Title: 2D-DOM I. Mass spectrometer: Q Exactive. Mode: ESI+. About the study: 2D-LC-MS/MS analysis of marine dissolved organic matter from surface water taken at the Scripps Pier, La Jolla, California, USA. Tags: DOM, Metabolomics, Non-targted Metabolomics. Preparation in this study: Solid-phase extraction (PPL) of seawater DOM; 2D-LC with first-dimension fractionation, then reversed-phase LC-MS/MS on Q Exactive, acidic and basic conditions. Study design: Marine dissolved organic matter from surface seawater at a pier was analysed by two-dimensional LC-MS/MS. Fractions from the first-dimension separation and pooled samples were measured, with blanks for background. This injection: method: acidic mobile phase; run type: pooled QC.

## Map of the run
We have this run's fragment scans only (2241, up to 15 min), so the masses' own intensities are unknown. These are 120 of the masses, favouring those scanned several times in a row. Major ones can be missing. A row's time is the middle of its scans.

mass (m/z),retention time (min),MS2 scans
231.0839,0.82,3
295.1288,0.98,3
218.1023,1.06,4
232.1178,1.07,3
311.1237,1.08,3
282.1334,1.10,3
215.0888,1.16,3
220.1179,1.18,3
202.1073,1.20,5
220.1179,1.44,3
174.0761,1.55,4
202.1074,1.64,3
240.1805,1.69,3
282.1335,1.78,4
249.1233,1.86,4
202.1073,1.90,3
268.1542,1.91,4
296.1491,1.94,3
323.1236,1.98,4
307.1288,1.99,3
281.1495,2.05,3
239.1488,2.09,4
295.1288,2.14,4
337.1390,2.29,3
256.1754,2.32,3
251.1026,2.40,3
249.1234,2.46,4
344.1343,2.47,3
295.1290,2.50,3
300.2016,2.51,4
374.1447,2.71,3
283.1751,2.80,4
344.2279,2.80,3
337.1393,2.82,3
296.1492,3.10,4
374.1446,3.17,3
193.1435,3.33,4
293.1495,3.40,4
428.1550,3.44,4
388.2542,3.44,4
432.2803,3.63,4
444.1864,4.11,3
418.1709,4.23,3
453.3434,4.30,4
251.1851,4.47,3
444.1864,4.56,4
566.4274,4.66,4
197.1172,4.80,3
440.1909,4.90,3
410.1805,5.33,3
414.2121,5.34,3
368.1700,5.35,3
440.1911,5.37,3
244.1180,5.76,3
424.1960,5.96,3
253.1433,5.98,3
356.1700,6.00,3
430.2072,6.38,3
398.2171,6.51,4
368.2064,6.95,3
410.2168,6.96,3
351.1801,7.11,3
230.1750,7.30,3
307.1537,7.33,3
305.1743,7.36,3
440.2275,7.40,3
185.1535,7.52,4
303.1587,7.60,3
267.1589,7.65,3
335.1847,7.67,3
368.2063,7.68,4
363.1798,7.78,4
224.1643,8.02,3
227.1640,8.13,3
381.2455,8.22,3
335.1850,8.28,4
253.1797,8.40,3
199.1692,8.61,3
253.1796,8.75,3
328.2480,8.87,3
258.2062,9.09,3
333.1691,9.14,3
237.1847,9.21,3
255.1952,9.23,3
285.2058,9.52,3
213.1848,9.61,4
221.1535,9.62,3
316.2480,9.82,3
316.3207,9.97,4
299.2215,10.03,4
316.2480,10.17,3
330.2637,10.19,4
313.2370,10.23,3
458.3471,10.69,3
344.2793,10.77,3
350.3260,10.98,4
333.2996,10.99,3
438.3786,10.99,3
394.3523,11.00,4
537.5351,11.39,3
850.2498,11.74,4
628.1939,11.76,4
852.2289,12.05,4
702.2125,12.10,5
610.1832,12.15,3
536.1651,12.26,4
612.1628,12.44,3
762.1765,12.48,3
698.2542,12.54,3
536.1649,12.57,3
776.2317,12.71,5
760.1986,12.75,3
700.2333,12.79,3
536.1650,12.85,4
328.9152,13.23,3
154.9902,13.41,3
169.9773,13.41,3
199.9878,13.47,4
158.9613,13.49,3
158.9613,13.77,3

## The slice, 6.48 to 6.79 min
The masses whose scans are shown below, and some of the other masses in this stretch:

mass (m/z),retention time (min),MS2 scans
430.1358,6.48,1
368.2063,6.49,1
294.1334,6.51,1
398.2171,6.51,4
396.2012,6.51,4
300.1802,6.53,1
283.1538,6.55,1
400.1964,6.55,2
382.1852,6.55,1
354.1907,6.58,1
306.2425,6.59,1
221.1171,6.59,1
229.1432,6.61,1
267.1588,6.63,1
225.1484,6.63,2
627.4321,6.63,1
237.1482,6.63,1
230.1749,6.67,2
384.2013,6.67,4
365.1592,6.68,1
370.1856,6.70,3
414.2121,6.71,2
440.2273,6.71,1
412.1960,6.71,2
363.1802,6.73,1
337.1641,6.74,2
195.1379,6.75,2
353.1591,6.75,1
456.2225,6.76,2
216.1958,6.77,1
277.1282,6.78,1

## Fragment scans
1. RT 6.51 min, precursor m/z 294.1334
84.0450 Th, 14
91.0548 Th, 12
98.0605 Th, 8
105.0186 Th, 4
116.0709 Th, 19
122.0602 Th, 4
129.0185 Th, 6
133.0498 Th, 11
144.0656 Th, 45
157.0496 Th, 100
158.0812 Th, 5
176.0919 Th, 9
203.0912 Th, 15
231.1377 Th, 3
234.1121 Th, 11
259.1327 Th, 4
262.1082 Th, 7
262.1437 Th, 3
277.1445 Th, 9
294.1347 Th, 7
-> C15H20NO5+; most likely C15H19NO5 as [M+H]+. No structure assigned. (p = 0.97). Class: Carboxylic acids and derivatives.
Peaks: 84.0450: C4H6NO+; 91.0548: C7H7+; 98.0605: C5H8NO+ (loss of C10H12O4); 105.0186: C3H5O4+ (loss of C12H15NO); 116.0709: C5H10NO2+ (loss of C10H10O3); 122.0602: C7H8NO+ (loss of C8H12O4); 129.0185: C5H5O4+ (loss of C10H15NO); 133.0498: C5H9O4+ (loss of C10H11NO); 144.0656: C6H10NO3+ (loss of C9H10O2); 157.0496: C7H9O4+ (loss of C8H11NO); 158.0812: C7H12NO3+ (loss of C8H8O2); 176.0919: C7H14NO4+ (loss of C8H6O); 203.0912: C9H15O5+ (loss of C6H5N); 234.1121: C13H16NO3+ (loss of C2H4O2); 262.1082: C14H16NO4+ (loss of CH4O); 294.1347: C15H20NO5+ (precursor)

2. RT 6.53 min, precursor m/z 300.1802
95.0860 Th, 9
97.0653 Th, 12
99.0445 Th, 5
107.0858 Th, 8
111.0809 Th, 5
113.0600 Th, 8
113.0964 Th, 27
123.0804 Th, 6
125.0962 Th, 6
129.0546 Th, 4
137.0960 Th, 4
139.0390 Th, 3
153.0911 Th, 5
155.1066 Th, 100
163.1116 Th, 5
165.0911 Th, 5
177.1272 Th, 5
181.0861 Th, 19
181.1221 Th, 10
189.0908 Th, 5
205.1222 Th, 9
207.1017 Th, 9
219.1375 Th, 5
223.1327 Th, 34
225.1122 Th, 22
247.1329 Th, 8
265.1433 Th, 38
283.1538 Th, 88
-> C15H26NO5+; most likely C15H22O5 as [M+NH4]+. No structure assigned. (p = 0.99).
Peaks: 95.0860: C7H11+; 97.0653: C6H9O+; 99.0445: C5H7O2+; 107.0858: C8H11+ (loss of C7H15NO5); 111.0809: C7H11O+ (loss of C8H15NO4); 113.0600: C6H9O2+ (loss of C9H17NO3); 113.0964: C7H13O+ (loss of C8H13NO4); 123.0804: C8H11O+ (loss of C7H15NO4); 125.0962: C8H13O+ (loss of C7H13NO4); 129.0546: C6H9O3+ (loss of C9H17NO2); 137.0960: C9H13O+ (loss of C6H13NO4); 153.0911: C9H13O2+ (loss of C6H13NO3); 155.1066: C9H15O2+ (loss of C6H11NO3); 163.1116: C11H15O+ (loss of C4H11NO4); 165.0911: C10H13O2+ (loss of C5H13NO3); 177.1272: C12H17O+ (loss of C3H9NO4); 181.0861: C10H13O3+ (loss of C5H13NO2); 181.1221: C11H17O2+ (loss of C4H9NO3); 189.0908: C12H13O2+; 205.1222: C13H17O2+; 207.1017: C12H15O3+; 219.1375: C14H19O2+; 223.1327: C13H19O3+ (loss of C2H7NO2); 225.1122: C12H17O4+ (loss of C3H9NO); 247.1329: C15H19O3+ (loss of 2 H2O + NH3); 265.1433: C15H21O4+ (loss of H2O + NH3); 283.1538: C15H23O5+ (loss of NH3)

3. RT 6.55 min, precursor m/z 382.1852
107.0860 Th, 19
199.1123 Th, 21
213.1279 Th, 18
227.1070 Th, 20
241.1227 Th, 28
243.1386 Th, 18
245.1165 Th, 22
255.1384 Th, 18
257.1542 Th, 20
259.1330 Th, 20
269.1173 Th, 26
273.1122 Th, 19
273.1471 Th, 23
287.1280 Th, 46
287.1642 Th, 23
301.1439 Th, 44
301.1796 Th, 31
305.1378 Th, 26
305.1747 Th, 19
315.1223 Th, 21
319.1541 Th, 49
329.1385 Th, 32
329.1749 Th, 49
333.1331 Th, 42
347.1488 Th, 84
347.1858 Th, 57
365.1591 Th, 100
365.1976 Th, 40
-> C19H28NO7+; most likely C19H24O7 as [M+NH4]+. No structure assigned. (p = 0.93).
Peaks: 107.0860: C8H11+; 199.1123: C14H15O+ (loss of C5H13NO6); 213.1279: C15H17O+ (loss of C4H11NO6); 241.1227: C16H17O2+; 243.1386: C16H19O2+ (loss of C3H9NO5); 255.1384: C17H19O2+; 257.1542: C17H21O2+ (loss of C2H7NO5); 259.1330: C16H19O3+ (loss of C3H9NO4); 269.1173: C17H17O3+; 273.1122: C16H17O4+; 287.1280: C17H19O4+; 287.1642: C18H23O3+ (loss of CH5NO4); 301.1439: C18H21O4+; 305.1747: C18H25O4+ (loss of CH3NO3); 315.1223: C18H19O5+; 319.1541: C18H23O5+ (loss of CH5NO2); 329.1385: C19H21O5+ (loss of 2 H2O + NH3); 333.1331: C18H21O6+; 347.1488: C19H23O6+ (loss of H2O + NH3); 365.1591: C19H25O7+ (loss of NH3)

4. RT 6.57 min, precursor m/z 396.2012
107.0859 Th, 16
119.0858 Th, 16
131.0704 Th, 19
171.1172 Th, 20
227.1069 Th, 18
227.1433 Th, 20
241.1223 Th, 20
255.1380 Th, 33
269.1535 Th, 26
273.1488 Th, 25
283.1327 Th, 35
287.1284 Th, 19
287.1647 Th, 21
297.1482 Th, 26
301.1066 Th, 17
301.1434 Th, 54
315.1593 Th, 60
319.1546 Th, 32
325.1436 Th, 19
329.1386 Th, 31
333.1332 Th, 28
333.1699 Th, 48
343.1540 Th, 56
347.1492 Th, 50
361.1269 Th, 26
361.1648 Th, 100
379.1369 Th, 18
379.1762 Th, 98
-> C20H30NO7+; most likely C20H26O7 as [M+NH4]+. No structure assigned. (p = 0.97).
Peaks: 107.0859: C8H11+; 119.0858: C9H11+; 131.0704: C6H11O3+; 171.1172: C13H15+; 227.1433: C16H19O+ (loss of C4H11NO6); 255.1380: C17H19O2+; 269.1535: C18H21O2+; 273.1488: C17H21O3+ (loss of C3H9NO4); 283.1327: C18H19O3+; 287.1284: C17H19O4+; 287.1647: C18H23O3+ (loss of C2H7NO4); 297.1482: C19H21O3+; 301.1066: C17H17O5+; 301.1434: C18H21O4+; 315.1593: C19H23O4+; 319.1546: C18H23O5+ (loss of C2H7NO2); 325.1436: C20H21O4+; 329.1386: C19H21O5+; 333.1332: C18H21O6+; 333.1699: C19H25O5+ (loss of CH5NO2); 343.1540: C20H23O5+ (loss of 2 H2O + NH3); 347.1492: C19H23O6+; 361.1648: C20H25O6+ (loss of H2O + NH3); 379.1762: C20H27O7+ (loss of NH3)

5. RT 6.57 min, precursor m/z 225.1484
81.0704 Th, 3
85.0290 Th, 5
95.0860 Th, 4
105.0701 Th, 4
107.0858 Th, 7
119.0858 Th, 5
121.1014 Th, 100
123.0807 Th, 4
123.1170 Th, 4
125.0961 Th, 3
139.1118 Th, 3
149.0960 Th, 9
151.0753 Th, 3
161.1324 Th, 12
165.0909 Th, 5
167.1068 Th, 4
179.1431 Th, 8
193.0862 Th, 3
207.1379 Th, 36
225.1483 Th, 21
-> C13H21O3+; most likely C13H20O3 as [M+H]+. No structure assigned. (p = 0.94).
Peaks: 85.0290: C4H5O2+ (loss of C9H16O); 95.0860: C7H11+ (loss of C6H10O3); 105.0701: C8H9+ (loss of C5H12O3); 107.0858: C8H11+ (loss of C5H10O3); 119.0858: C9H11+ (loss of C4H10O3); 121.1014: C9H13+ (loss of C4H8O3); 123.0807: C8H11O+ (loss of C5H10O2); 123.1170: C9H15+ (loss of C4H6O3); 149.0960: C10H13O+ (loss of C3H8O2); 161.1324: C12H17+ (loss of CH2O2 + H2O); 165.0909: C10H13O2+ (loss of C3H8O); 167.1068: C10H15O2+ (loss of C3H6O); 179.1431: C12H19O+ (loss of CH2O2); 207.1379: C13H19O2+ (loss of H2O); 225.1483: C13H21O3+ (precursor)

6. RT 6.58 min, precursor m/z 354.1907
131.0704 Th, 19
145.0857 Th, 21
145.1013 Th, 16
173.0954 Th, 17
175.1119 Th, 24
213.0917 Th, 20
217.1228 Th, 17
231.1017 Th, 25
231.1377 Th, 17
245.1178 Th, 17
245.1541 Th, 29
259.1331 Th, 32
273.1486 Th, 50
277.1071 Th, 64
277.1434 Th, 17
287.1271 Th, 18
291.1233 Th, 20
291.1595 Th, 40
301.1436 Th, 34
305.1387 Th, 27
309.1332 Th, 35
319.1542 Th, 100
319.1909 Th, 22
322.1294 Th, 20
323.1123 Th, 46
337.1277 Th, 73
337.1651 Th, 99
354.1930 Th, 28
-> C18H28NO6+; most likely C18H24O6 as [M+NH4]+. No structure assigned. (p = 0.98).
Peaks: 131.0704: C6H11O3+; 145.0857: C7H13O3+; 145.1013: C11H13+; 175.1119: C12H15O+ (loss of C6H13NO5); 217.1228: C14H17O2+ (loss of C4H11NO4); 231.1377: C15H19O2+ (loss of C3H9NO4); 245.1178: C15H17O3+; 245.1541: C16H21O2+ (loss of C2H7NO4); 259.1331: C16H19O3+; 273.1486: C17H21O3+; 277.1071: C15H17O5+; 277.1434: C16H21O4+ (loss of C2H7NO2); 291.1233: C16H19O5+; 291.1595: C17H23O4+ (loss of CH5NO2); 301.1436: C18H21O4+ (loss of 2 H2O + NH3); 305.1387: C17H21O5+; 309.1332: C16H21O6+ (loss of C2H7N); 319.1542: C18H23O5+ (loss of H2O + NH3); 337.1651: C18H25O6+ (loss of NH3); 354.1930: C18H28NO6+ (precursor)

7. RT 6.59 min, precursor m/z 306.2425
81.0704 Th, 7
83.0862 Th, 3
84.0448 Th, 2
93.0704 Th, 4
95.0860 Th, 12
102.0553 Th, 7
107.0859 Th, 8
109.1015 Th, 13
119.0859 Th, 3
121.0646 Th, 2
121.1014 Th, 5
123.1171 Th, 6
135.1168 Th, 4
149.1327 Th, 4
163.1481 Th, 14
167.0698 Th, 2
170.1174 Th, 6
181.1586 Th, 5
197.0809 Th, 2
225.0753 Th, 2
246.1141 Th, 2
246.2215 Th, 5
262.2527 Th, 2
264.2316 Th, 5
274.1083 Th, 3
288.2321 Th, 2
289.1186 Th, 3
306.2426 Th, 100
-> Composition C19H32NO2+; not identified further. (p = 0.99).
Peaks: 81.0704: C6H9+; 83.0862: C6H11+; 84.0448: C4H6NO+; 93.0704: C7H9+; 95.0860: C7H11+; 102.0553: C4H8NO2+; 107.0859: C8H11+ (loss of C11H21NO2); 109.1015: C8H13+ (loss of C11H19NO2); 119.0859: C9H11+ (loss of C10H21NO2); 121.0646: C8H9O+ (loss of C11H23NO); 121.1014: C9H13+ (loss of C10H19NO2); 123.1171: C9H15+ (loss of C10H17NO2); 135.1168: C10H15+ (loss of C9H17NO2); 149.1327: C11H17+ (loss of C8H15NO2); 163.1481: C12H19+ (loss of C7H13NO2); 170.1174: C9H16NO2+ (loss of C10H16); 181.1586: C12H21O+ (loss of C7H11NO); 246.2215: C17H28N+ (loss of C2H4O2); 262.2527: C18H32N+ (loss of CO2); 288.2321: C19H30NO+ (loss of H2O); 306.2426: C19H32NO2+ (precursor)

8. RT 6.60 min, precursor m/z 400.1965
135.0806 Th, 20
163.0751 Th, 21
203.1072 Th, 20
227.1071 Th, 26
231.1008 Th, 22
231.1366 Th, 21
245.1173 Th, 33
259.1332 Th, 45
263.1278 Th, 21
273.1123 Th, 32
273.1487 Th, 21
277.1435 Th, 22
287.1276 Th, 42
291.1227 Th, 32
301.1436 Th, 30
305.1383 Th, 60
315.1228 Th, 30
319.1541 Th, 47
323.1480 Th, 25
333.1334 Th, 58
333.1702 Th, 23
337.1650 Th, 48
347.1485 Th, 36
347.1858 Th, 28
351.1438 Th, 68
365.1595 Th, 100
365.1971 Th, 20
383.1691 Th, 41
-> C19H30NO8+; most likely C19H26O8 as [M+NH4]+. No structure assigned. (p = 0.95).
Peaks: 135.0806: C9H11O+; 163.0751: C10H11O2+; 203.1072: C13H15O2+ (loss of C6H15NO6); 259.1332: C16H19O3+; 263.1278: C15H19O4+ (loss of C4H11NO4); 273.1123: C16H17O4+; 273.1487: C17H21O3+; 277.1435: C16H21O4+ (loss of C3H9NO4); 287.1276: C17H19O4+; 291.1227: C16H19O5+; 301.1436: C18H21O4+; 305.1383: C17H21O5+; 315.1228: C18H19O5+; 319.1541: C18H23O5+; 333.1334: C18H21O6+; 337.1650: C18H25O6+ (loss of CH5NO2); 347.1485: C19H23O6+ (loss of 2 H2O + NH3); 351.1438: C18H23O7+; 365.1595: C19H25O7+ (loss of H2O + NH3)

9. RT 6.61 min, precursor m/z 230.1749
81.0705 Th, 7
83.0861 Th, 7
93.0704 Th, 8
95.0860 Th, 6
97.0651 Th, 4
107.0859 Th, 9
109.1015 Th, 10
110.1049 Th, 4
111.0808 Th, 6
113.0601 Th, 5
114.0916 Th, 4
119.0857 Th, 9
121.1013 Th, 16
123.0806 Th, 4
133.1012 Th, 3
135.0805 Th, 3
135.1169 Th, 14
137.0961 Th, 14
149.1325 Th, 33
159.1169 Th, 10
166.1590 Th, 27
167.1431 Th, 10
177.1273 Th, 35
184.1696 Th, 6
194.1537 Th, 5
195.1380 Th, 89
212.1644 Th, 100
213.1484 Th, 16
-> Composition C12H24NO3+; not identified further. (p = 1.00).
Peaks: 81.0705: C6H9+ (loss of C6H15NO3); 83.0861: C6H11+ (loss of C6H13NO3); 93.0704: C7H9+; 95.0860: C7H11+ (loss of C5H13NO3); 107.0859: C8H11+; 109.1015: C8H13+ (loss of C4H11NO3); 111.0808: C7H11O+ (loss of C5H13NO2); 113.0601: C6H9O2+ (loss of C6H15NO); 114.0916: C6H12NO+ (loss of C6H12O2); 119.0857: C9H11+; 121.1013: C9H13+; 123.0806: C8H11O+; 135.1169: C10H15+; 137.0961: C9H13O+; 149.1325: C11H17+; 159.1169: C12H15+; 166.1590: C11H20N+ (loss of CH2O2 + H2O); 167.1431: C11H19O+ (loss of CH5NO2); 177.1273: C12H17O+ (loss of 2 H2O + NH3); 184.1696: C11H22NO+ (loss of CH2O2); 194.1537: C12H20NO+ (loss of 2 H2O); 195.1380: C12H19O2+ (loss of H2O + NH3); 212.1644: C12H22NO2+ (loss of H2O); 213.1484: C12H21O3+ (loss of NH3)

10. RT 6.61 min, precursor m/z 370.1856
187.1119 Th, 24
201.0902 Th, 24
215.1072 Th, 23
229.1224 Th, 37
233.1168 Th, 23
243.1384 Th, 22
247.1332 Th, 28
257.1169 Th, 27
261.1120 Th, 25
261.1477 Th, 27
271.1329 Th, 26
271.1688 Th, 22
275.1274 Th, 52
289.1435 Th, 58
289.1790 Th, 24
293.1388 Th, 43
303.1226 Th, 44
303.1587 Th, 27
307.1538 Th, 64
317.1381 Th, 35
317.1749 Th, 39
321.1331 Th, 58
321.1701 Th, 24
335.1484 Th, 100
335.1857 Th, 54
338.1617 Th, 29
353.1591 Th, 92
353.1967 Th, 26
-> Composition C18H28NO7+; not identified further. (p = 1.00).
Peaks: 187.1119: C13H15O+ (loss of C5H13NO6); 229.1224: C15H17O2+; 233.1168: C14H17O3+ (loss of C4H11NO4); 243.1384: C16H19O2+; 247.1332: C15H19O3+ (loss of C3H9NO4); 257.1169: C16H17O3+; 261.1120: C15H17O4+; 271.1329: C17H19O3+; 275.1274: C16H19O4+; 289.1435: C17H21O4+; 293.1388: C16H21O5+ (loss of C2H7NO2); 303.1226: C17H19O5+; 307.1538: C17H23O5+ (loss of CH5NO2); 317.1381: C18H21O5+ (loss of 2 H2O + NH3); 321.1331: C17H21O6+; 335.1484: C18H23O6+ (loss of H2O + NH3); 338.1617: C17H24NO6+ (loss of CH4O); 353.1591: C18H25O7+ (loss of NH3)

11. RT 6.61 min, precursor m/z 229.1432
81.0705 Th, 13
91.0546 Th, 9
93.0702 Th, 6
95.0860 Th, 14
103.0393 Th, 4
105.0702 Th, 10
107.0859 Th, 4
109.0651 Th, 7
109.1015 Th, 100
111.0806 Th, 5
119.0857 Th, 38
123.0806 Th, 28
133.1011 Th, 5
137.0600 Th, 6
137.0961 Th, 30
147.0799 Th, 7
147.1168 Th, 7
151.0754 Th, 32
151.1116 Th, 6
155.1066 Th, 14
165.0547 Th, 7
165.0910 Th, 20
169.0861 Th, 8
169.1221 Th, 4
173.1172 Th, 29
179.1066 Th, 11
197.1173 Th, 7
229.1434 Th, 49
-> C12H21O4+; most likely C12H20O4 as [M+H]+. No structure assigned. (p = 0.86).
Peaks: 81.0705: C6H9+ (loss of C6H12O4); 91.0546: C7H7+; 93.0702: C7H9+ (loss of C5H12O4); 95.0860: C7H11+ (loss of C5H10O4); 103.0393: C4H7O3+ (loss of C8H14O); 105.0702: C8H9+; 107.0859: C8H11+ (loss of C4H10O4); 109.0651: C7H9O+ (loss of C5H12O3); 109.1015: C8H13+ (loss of C4H8O4); 111.0806: C7H11O+ (loss of C5H10O3); 119.0857: C9H11+; 123.0806: C8H11O+ (loss of C4H10O3); 133.1011: C10H13+; 137.0961: C9H13O+ (loss of C3H8O3); 147.0799: C10H11O+; 147.1168: C11H15+; 151.0754: C9H11O2+; 151.1116: C10H15O+ (loss of C2H6O3); 155.1066: C9H15O2+ (loss of C3H6O2); 165.0910: C10H13O2+; 169.0861: C9H13O3+ (loss of C3H8O); 169.1221: C10H17O2+ (loss of C2H4O2); 173.1172: C9H17O3+ (loss of C3H4O); 179.1066: C11H15O2+; 197.1173: C11H17O3+ (loss of CH4O); 229.1434: C12H21O4+ (precursor)

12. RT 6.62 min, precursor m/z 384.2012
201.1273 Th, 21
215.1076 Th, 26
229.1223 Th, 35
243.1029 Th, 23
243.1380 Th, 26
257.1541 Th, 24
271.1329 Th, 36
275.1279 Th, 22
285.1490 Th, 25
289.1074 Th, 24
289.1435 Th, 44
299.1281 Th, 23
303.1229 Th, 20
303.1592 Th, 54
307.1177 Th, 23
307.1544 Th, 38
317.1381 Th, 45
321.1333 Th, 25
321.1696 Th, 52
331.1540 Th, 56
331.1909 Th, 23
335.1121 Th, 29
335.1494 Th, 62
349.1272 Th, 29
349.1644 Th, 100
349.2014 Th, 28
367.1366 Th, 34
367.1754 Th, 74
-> C19H30NO7+; most likely C19H26O7 as [M+NH4]+. No structure assigned. (p = 0.97).
Peaks: 201.1273: C14H17O+ (loss of C5H13NO6); 243.1380: C16H19O2+; 257.1541: C17H21O2+; 271.1329: C17H19O3+; 275.1279: C16H19O4+; 285.1490: C18H21O3+; 289.1074: C16H17O5+; 289.1435: C17H21O4+; 299.1281: C18H19O4+; 303.1229: C17H19O5+; 303.1592: C18H23O4+; 307.1177: C16H19O6+; 307.1544: C17H23O5+ (loss of C2H7NO2); 317.1381: C18H21O5+; 321.1333: C17H21O6+; 321.1696: C18H25O5+ (loss of CH5NO2); 331.1540: C19H23O5+ (loss of 2 H2O + NH3); 335.1494: C18H23O6+; 349.1644: C19H25O6+ (loss of H2O + NH3); 367.1754: C19H27O7+ (loss of NH3)

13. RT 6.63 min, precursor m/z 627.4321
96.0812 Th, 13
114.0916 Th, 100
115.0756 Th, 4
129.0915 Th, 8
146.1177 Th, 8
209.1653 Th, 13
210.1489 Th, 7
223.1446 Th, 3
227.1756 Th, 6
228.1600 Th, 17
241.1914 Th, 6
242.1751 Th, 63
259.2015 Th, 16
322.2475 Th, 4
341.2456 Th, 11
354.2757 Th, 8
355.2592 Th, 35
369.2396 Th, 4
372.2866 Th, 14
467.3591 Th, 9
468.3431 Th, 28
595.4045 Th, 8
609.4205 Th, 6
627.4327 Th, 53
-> Tentatively COC(=O)CCCCCNC(=O)CCCCCNC(=O)CCCCCNC(=O)CCCCCNC(=O)CCCCC(=O)OC (C32H58N4O8, [M+H]+). (p = 0.56). Class: Fatty Acyls.
Peaks: 96.0812: C6H10N+; 114.0916: C6H12NO+; 129.0915: C7H13O2+; 146.1177: C7H16NO2+; 209.1653: C12H21N2O+; 210.1489: C12H20NO2+; 227.1756: C12H23N2O2+; 228.1600: C12H22NO3+; 241.1914: C13H25N2O2+; 242.1751: C13H24NO3+; 259.2015: C13H27N2O3+; 341.2456: C21H31N3O+•; 354.2757: C19H36N3O3+; 355.2592: C19H35N2O4+; 369.2396: C19H33N2O5+; 372.2866: C19H38N3O4+; 468.3431: C25H46N3O5+ (loss of C7H13NO3); 627.4327: C32H59N4O8+ (precursor)
Ranked candidates for C32H58N4O8 [M+H]+: 0.56 COC(=O)CCCCCNC(=O)CCCCCNC(=O)CCCCCNC(=O)CCCCCNC(=O)CCCCC(=O)OC; 0.44 none of these

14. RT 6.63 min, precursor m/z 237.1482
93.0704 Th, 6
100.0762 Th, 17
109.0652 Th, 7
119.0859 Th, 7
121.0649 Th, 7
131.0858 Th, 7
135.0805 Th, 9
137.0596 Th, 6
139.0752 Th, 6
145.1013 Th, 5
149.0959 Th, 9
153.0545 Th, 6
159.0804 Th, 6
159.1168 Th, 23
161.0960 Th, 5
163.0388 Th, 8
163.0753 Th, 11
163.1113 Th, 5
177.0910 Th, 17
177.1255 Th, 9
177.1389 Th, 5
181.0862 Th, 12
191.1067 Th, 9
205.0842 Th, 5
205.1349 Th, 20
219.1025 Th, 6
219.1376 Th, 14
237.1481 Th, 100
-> C14H21O3+; most likely C14H20O3 as [M+H]+. No structure assigned. (p = 0.83).
Peaks: 93.0704: C7H9+ (loss of C7H12O3); 109.0652: C7H9O+ (loss of C7H12O2); 119.0859: C9H11+ (loss of C5H10O3); 121.0649: C8H9O+ (loss of C6H12O2); 131.0858: C10H11+ (loss of C4H10O3); 135.0805: C9H11O+ (loss of C5H10O2); 137.0596: C8H9O2+ (loss of C6H12O); 139.0752: C8H11O2+ (loss of C6H10O); 145.1013: C11H13+ (loss of C3H8O3); 149.0959: C10H13O+ (loss of C4H8O2); 153.0545: C8H9O3+ (loss of C6H12); 159.0804: C11H11O+; 159.1168: C12H15+ (loss of C2H6O3); 161.0960: C11H13O+ (loss of C3H8O2); 163.0753: C10H11O2+ (loss of C4H10O); 163.1113: C11H15O+ (loss of C3H6O2); 177.0910: C11H13O2+ (loss of C3H8O); 181.0862: C10H13O3+ (loss of C4H8); 191.1067: C12H15O2+ (loss of C2H6O); 219.1376: C14H19O2+ (loss of H2O); 237.1481: C14H21O3+ (precursor)

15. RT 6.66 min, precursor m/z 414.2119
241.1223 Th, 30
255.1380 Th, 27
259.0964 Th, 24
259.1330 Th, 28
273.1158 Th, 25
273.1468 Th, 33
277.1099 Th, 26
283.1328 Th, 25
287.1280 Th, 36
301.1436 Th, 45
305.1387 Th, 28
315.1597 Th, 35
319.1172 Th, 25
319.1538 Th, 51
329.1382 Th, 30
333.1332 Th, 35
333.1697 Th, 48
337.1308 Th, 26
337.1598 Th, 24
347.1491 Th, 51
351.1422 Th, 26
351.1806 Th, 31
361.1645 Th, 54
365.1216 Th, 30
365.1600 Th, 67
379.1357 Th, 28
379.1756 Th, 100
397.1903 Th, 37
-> C20H32NO8+; most likely C20H28O8 as [M+NH4]+. No structure assigned. (p = 0.98).
Peaks: 255.1380: C17H19O2+; 283.1328: C18H19O3+; 287.1280: C17H19O4+; 301.1436: C18H21O4+; 305.1387: C17H21O5+; 315.1597: C19H23O4+; 319.1172: C17H19O6+; 319.1538: C18H23O5+; 329.1382: C19H21O5+; 333.1332: C18H21O6+; 333.1697: C19H25O5+; 347.1491: C19H23O6+; 351.1806: C19H27O6+ (loss of CH5NO2); 361.1645: C20H25O6+ (loss of 2 H2O + NH3); 365.1600: C19H25O7+; 379.1756: C20H27O7+ (loss of H2O + NH3)

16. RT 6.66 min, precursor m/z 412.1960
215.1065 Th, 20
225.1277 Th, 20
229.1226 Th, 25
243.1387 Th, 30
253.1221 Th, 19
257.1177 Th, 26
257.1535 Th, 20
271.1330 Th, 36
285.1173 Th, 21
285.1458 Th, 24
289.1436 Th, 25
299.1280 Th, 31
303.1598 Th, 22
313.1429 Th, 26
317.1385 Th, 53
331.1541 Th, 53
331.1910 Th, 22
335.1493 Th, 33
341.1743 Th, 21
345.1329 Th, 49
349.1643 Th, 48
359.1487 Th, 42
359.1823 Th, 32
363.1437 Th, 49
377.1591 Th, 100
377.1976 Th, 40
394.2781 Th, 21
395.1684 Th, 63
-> C20H30NO8+; most likely C20H26O8 as [M+NH4]+. No structure assigned. (p = 0.96).
Peaks: 215.1065: C14H15O2+ (loss of C6H15NO6); 225.1277: C16H17O+; 229.1226: C15H17O2+ (loss of C5H13NO6); 243.1387: C16H19O2+ (loss of C4H11NO6); 253.1221: C17H17O2+; 257.1535: C17H21O2+ (loss of C3H9NO6); 271.1330: C17H19O3+; 289.1436: C17H21O4+ (loss of C3H9NO4); 299.1280: C18H19O4+; 303.1598: C18H23O4+ (loss of C2H7NO4); 313.1429: C19H21O4+; 317.1385: C18H21O5+; 331.1541: C19H23O5+; 335.1493: C18H23O6+ (loss of C2H7NO2); 345.1329: C19H21O6+; 349.1643: C19H25O6+ (loss of CH5NO2); 359.1487: C20H23O6+ (loss of 2 H2O + NH3); 363.1437: C19H23O7+; 377.1591: C20H25O7+ (loss of H2O + NH3)

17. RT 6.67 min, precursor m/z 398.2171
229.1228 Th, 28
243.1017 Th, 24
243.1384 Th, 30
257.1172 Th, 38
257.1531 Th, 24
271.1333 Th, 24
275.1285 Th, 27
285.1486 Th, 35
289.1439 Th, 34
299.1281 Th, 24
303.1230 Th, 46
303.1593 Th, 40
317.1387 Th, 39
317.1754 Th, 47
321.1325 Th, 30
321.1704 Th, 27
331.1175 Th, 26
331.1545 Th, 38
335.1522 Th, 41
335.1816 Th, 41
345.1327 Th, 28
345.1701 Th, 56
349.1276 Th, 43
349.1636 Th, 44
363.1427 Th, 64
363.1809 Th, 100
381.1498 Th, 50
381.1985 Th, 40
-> C20H32NO7+; most likely C20H28O7 as [M+NH4]+. No structure assigned. (p = 0.98).
Peaks: 271.1333: C17H19O3+; 285.1486: C18H21O3+; 289.1439: C17H21O4+; 299.1281: C18H19O4+; 303.1230: C17H19O5+; 303.1593: C18H23O4+; 317.1387: C18H21O5+; 317.1754: C19H25O4+; 321.1704: C18H25O5+ (loss of C2H7NO2); 331.1545: C19H23O5+; 345.1701: C20H25O5+ (loss of 2 H2O + NH3); 363.1809: C20H27O6+ (loss of H2O + NH3)

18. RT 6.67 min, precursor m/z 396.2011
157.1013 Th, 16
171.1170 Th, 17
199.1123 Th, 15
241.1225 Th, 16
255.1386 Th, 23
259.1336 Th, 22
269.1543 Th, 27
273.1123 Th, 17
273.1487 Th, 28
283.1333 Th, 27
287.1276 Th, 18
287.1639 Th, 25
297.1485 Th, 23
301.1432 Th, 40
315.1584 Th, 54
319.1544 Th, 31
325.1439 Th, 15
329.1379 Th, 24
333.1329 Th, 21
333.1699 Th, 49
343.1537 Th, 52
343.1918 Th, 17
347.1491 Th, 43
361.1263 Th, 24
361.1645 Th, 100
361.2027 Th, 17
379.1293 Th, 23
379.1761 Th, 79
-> C20H30NO7+; most likely C20H26O7 as [M+NH4]+. No structure assigned. (p = 0.95).
Peaks: 157.1013: C12H13+; 171.1170: C13H15+; 199.1123: C14H15O+ (loss of C6H15NO6); 255.1386: C17H19O2+; 259.1336: C16H19O3+ (loss of C4H11NO4); 269.1543: C18H21O2+; 273.1487: C17H21O3+ (loss of C3H9NO4); 283.1333: C18H19O3+; 287.1276: C17H19O4+; 287.1639: C18H23O3+ (loss of C2H7NO4); 297.1485: C19H21O3+; 301.1432: C18H21O4+; 319.1544: C18H23O5+ (loss of C2H7NO2); 325.1439: C20H21O4+; 329.1379: C19H21O5+; 333.1329: C18H21O6+; 333.1699: C19H25O5+ (loss of CH5NO2); 343.1537: C20H23O5+ (loss of 2 H2O + NH3); 347.1491: C19H23O6+; 361.1645: C20H25O6+ (loss of H2O + NH3); 379.1761: C20H27O7+ (loss of NH3)

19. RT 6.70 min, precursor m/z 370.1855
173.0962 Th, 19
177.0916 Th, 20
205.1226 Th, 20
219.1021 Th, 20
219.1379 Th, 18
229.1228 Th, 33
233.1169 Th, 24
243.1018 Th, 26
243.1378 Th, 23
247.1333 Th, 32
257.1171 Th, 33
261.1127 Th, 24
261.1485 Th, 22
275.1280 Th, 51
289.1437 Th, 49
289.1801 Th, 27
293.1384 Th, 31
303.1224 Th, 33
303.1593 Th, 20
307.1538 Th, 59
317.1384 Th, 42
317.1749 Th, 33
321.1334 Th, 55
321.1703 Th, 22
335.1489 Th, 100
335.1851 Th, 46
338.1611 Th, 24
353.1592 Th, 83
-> Composition C18H28NO7+; not identified further. (p = 1.00).
Peaks: 173.0962: C12H13O+ (loss of C6H15NO6); 177.0916: C11H13O2+ (loss of C7H15NO5); 205.1226: C13H17O2+ (loss of C5H11NO5); 219.1021: C13H15O3+ (loss of C5H13NO4); 219.1379: C14H19O2+ (loss of C4H9NO5); 229.1228: C15H17O2+; 233.1169: C14H17O3+ (loss of C4H11NO4); 243.1018: C15H15O3+; 243.1378: C16H19O2+; 247.1333: C15H19O3+ (loss of C3H9NO4); 257.1171: C16H17O3+; 261.1127: C15H17O4+; 261.1485: C16H21O3+ (loss of C2H7NO4); 275.1280: C16H19O4+; 289.1437: C17H21O4+; 293.1384: C16H21O5+ (loss of C2H7NO2); 303.1224: C17H19O5+; 307.1538: C17H23O5+ (loss of CH5NO2); 317.1384: C18H21O5+ (loss of 2 H2O + NH3); 321.1334: C17H21O6+; 335.1489: C18H23O6+ (loss of H2O + NH3); 338.1611: C17H24NO6+ (loss of CH4O); 353.1592: C18H25O7+ (loss of NH3)

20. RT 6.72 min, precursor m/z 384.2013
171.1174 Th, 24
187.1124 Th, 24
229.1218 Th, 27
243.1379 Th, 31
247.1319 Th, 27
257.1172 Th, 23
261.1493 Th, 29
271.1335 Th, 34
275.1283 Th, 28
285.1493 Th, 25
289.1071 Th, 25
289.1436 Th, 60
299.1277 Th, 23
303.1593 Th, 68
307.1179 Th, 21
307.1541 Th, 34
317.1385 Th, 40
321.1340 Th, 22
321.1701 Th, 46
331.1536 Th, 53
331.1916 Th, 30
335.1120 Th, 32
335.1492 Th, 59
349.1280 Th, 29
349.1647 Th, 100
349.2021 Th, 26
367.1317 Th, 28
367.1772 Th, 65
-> C19H30NO7+; most likely C19H26O7 as [M+NH4]+. No structure assigned. (p = 0.97).
Peaks: 171.1174: C13H15+; 187.1124: C13H15O+ (loss of C6H15NO6); 243.1379: C16H19O2+; 257.1172: C16H17O3+; 261.1493: C16H21O3+ (loss of C3H9NO4); 271.1335: C17H19O3+; 275.1283: C16H19O4+; 285.1493: C18H21O3+; 289.1071: C16H17O5+; 289.1436: C17H21O4+; 299.1277: C18H19O4+; 303.1593: C18H23O4+; 307.1179: C16H19O6+; 307.1541: C17H23O5+ (loss of C2H7NO2); 317.1385: C18H21O5+; 321.1340: C17H21O6+; 321.1701: C18H25O5+ (loss of CH5NO2); 331.1536: C19H23O5+ (loss of 2 H2O + NH3); 335.1492: C18H23O6+; 349.1647: C19H25O6+ (loss of H2O + NH3); 367.1772: C19H27O7+ (loss of NH3)

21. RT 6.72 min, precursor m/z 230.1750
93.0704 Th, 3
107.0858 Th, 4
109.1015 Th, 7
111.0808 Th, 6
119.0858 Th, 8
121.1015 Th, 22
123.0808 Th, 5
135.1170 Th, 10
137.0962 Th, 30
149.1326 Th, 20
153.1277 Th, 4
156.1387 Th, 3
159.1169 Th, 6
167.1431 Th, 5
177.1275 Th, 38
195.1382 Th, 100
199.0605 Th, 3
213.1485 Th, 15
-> C12H24NO3+; most likely C12H20O3 as [M+NH4]+. No structure assigned. (p = 0.97).
Peaks: 107.0858: C8H11+; 109.1015: C8H13+ (loss of C4H11NO3); 111.0808: C7H11O+ (loss of C5H13NO2); 119.0858: C9H11+; 121.1015: C9H13+; 123.0808: C8H11O+; 135.1170: C10H15+; 137.0962: C9H13O+; 149.1326: C11H17+; 159.1169: C12H15+; 167.1431: C11H19O+ (loss of CH5NO2); 177.1275: C12H17O+ (loss of 2 H2O + NH3); 195.1382: C12H19O2+ (loss of H2O + NH3); 213.1485: C12H21O3+ (loss of NH3)

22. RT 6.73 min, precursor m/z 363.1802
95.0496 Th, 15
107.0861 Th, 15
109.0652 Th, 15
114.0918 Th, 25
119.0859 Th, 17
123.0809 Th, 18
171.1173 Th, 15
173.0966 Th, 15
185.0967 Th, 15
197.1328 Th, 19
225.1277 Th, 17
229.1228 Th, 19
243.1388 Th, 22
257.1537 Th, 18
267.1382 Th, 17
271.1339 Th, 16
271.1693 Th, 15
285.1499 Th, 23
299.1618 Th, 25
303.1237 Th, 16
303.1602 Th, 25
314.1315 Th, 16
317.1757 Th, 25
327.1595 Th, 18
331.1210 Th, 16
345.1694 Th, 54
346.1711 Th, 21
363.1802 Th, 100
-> C20H27O6+; most likely C20H26O6 as [M+H]+. No structure assigned. (p = 0.92).
Peaks: 95.0496: C6H7O+; 107.0861: C8H11+; 109.0652: C7H9O+; 119.0859: C9H11+; 123.0809: C8H11O+; 171.1173: C13H15+ (loss of C7H12O6); 173.0966: C12H13O+ (loss of C8H14O5); 185.0967: C13H13O+ (loss of C7H14O5); 197.1328: C15H17+ (loss of C5H10O6); 225.1277: C16H17O+ (loss of C4H10O5); 229.1228: C15H17O2+ (loss of C5H10O4); 243.1388: C16H19O2+ (loss of C4H8O4); 257.1537: C17H21O2+ (loss of C3H6O4); 267.1382: C18H19O2+; 271.1339: C17H19O3+ (loss of C3H8O3); 271.1693: C18H23O2+ (loss of C2H4O4); 285.1499: C18H21O3+ (loss of C2H6O3); 303.1237: C17H19O5+ (loss of C3H8O); 303.1602: C18H23O4+ (loss of C2H4O2); 317.1757: C19H25O4+ (loss of CH2O2); 327.1595: C20H23O4+ (loss of 2 H2O); 345.1694: C20H25O5+ (loss of H2O); 363.1802: C20H27O6+ (precursor)

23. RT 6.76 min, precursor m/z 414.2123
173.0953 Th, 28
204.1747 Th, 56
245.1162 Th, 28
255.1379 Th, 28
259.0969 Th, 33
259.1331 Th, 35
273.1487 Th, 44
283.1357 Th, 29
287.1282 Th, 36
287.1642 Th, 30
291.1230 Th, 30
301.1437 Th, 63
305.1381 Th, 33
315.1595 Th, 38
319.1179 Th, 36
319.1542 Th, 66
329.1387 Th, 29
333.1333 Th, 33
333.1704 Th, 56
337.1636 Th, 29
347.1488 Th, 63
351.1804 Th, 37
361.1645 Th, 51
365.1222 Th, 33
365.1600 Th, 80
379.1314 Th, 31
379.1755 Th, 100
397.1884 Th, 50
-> Composition C20H32NO8+; not identified further. (p = 1.00).
Peaks: 204.1747: C14H22N+; 255.1379: C17H19O2+; 273.1487: C17H21O3+; 287.1282: C17H19O4+; 287.1642: C18H23O3+; 301.1437: C18H21O4+; 305.1381: C17H21O5+; 315.1595: C19H23O4+; 319.1179: C17H19O6+; 319.1542: C18H23O5+; 329.1387: C19H21O5+; 333.1333: C18H21O6+; 333.1704: C19H25O5+; 347.1488: C19H23O6+; 351.1804: C19H27O6+ (loss of CH5NO2); 361.1645: C20H25O6+ (loss of 2 H2O + NH3); 365.1600: C19H25O7+; 379.1755: C20H27O7+ (loss of H2O + NH3)

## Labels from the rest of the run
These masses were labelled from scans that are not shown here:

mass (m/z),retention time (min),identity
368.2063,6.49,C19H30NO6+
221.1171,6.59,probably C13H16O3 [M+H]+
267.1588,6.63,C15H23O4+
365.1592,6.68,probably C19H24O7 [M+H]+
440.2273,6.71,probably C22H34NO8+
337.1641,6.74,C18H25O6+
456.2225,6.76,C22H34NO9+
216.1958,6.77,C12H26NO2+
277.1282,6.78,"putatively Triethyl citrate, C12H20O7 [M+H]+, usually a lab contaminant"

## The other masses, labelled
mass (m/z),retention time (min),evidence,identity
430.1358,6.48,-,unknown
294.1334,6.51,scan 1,probably C15H19NO5 [M+H]+
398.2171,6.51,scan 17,probably C20H28O7 [M+NH4]+
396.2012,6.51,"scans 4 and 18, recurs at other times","probably C20H26O7 [M+NH4]+ (perhaps background, or a peak's tail)"
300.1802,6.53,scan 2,probably C15H22O5 [M+NH4]+
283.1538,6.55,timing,probably [M+H]+ of the molecule that gives 300.1802 (C15H22O5)
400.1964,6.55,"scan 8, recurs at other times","probably C19H26O8 [M+NH4]+ (perhaps background, or a peak's tail)"
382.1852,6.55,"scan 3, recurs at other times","probably C19H24O7 [M+NH4]+ (perhaps background, or a peak's tail)"
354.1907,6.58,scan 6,probably C18H24O6 [M+NH4]+
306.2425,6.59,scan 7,C19H32NO2+
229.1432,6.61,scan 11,probably C12H20O4 [M+H]+
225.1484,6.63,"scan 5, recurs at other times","probably C13H20O3 [M+H]+ (perhaps background, or a peak's tail)"
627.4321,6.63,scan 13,"tentatively COC(=O)CCCCCNC(=O)CCCCCNC(=O)CCCCCNC(=O)CCCCCNC(=O)CCCCC(=O)OC, C32H58N4O8 [M+H]+, usually a lab contaminant"
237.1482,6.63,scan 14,probably C14H20O3 [M+H]+
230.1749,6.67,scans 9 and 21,probably C12H20O3 [M+NH4]+
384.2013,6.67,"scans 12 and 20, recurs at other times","probably C19H26O7 [M+NH4]+ (perhaps background, or a peak's tail)"
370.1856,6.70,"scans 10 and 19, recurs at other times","C18H28NO7+ (perhaps background, or a peak's tail)"
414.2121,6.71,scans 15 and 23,probably C20H28O8 [M+NH4]+
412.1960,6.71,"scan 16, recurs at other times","probably C20H26O8 [M+NH4]+ (perhaps background, or a peak's tail)"
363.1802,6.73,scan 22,probably C20H26O6 [M+H]+
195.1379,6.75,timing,probably [M+H-H2O]+ of the molecule that gives 230.1749 (C12H20O3)
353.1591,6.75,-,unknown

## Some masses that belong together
- At 6.53 min, 2 masses probably come from one molecule, C15H22O5: 300.1802 [M+NH4]+ and 283.1538 [M+H]+.
- At 6.67 min, 2 masses probably come from one molecule, C12H20O3: 230.1749 [M+NH4]+ and 195.1379 [M+H-H2O]+.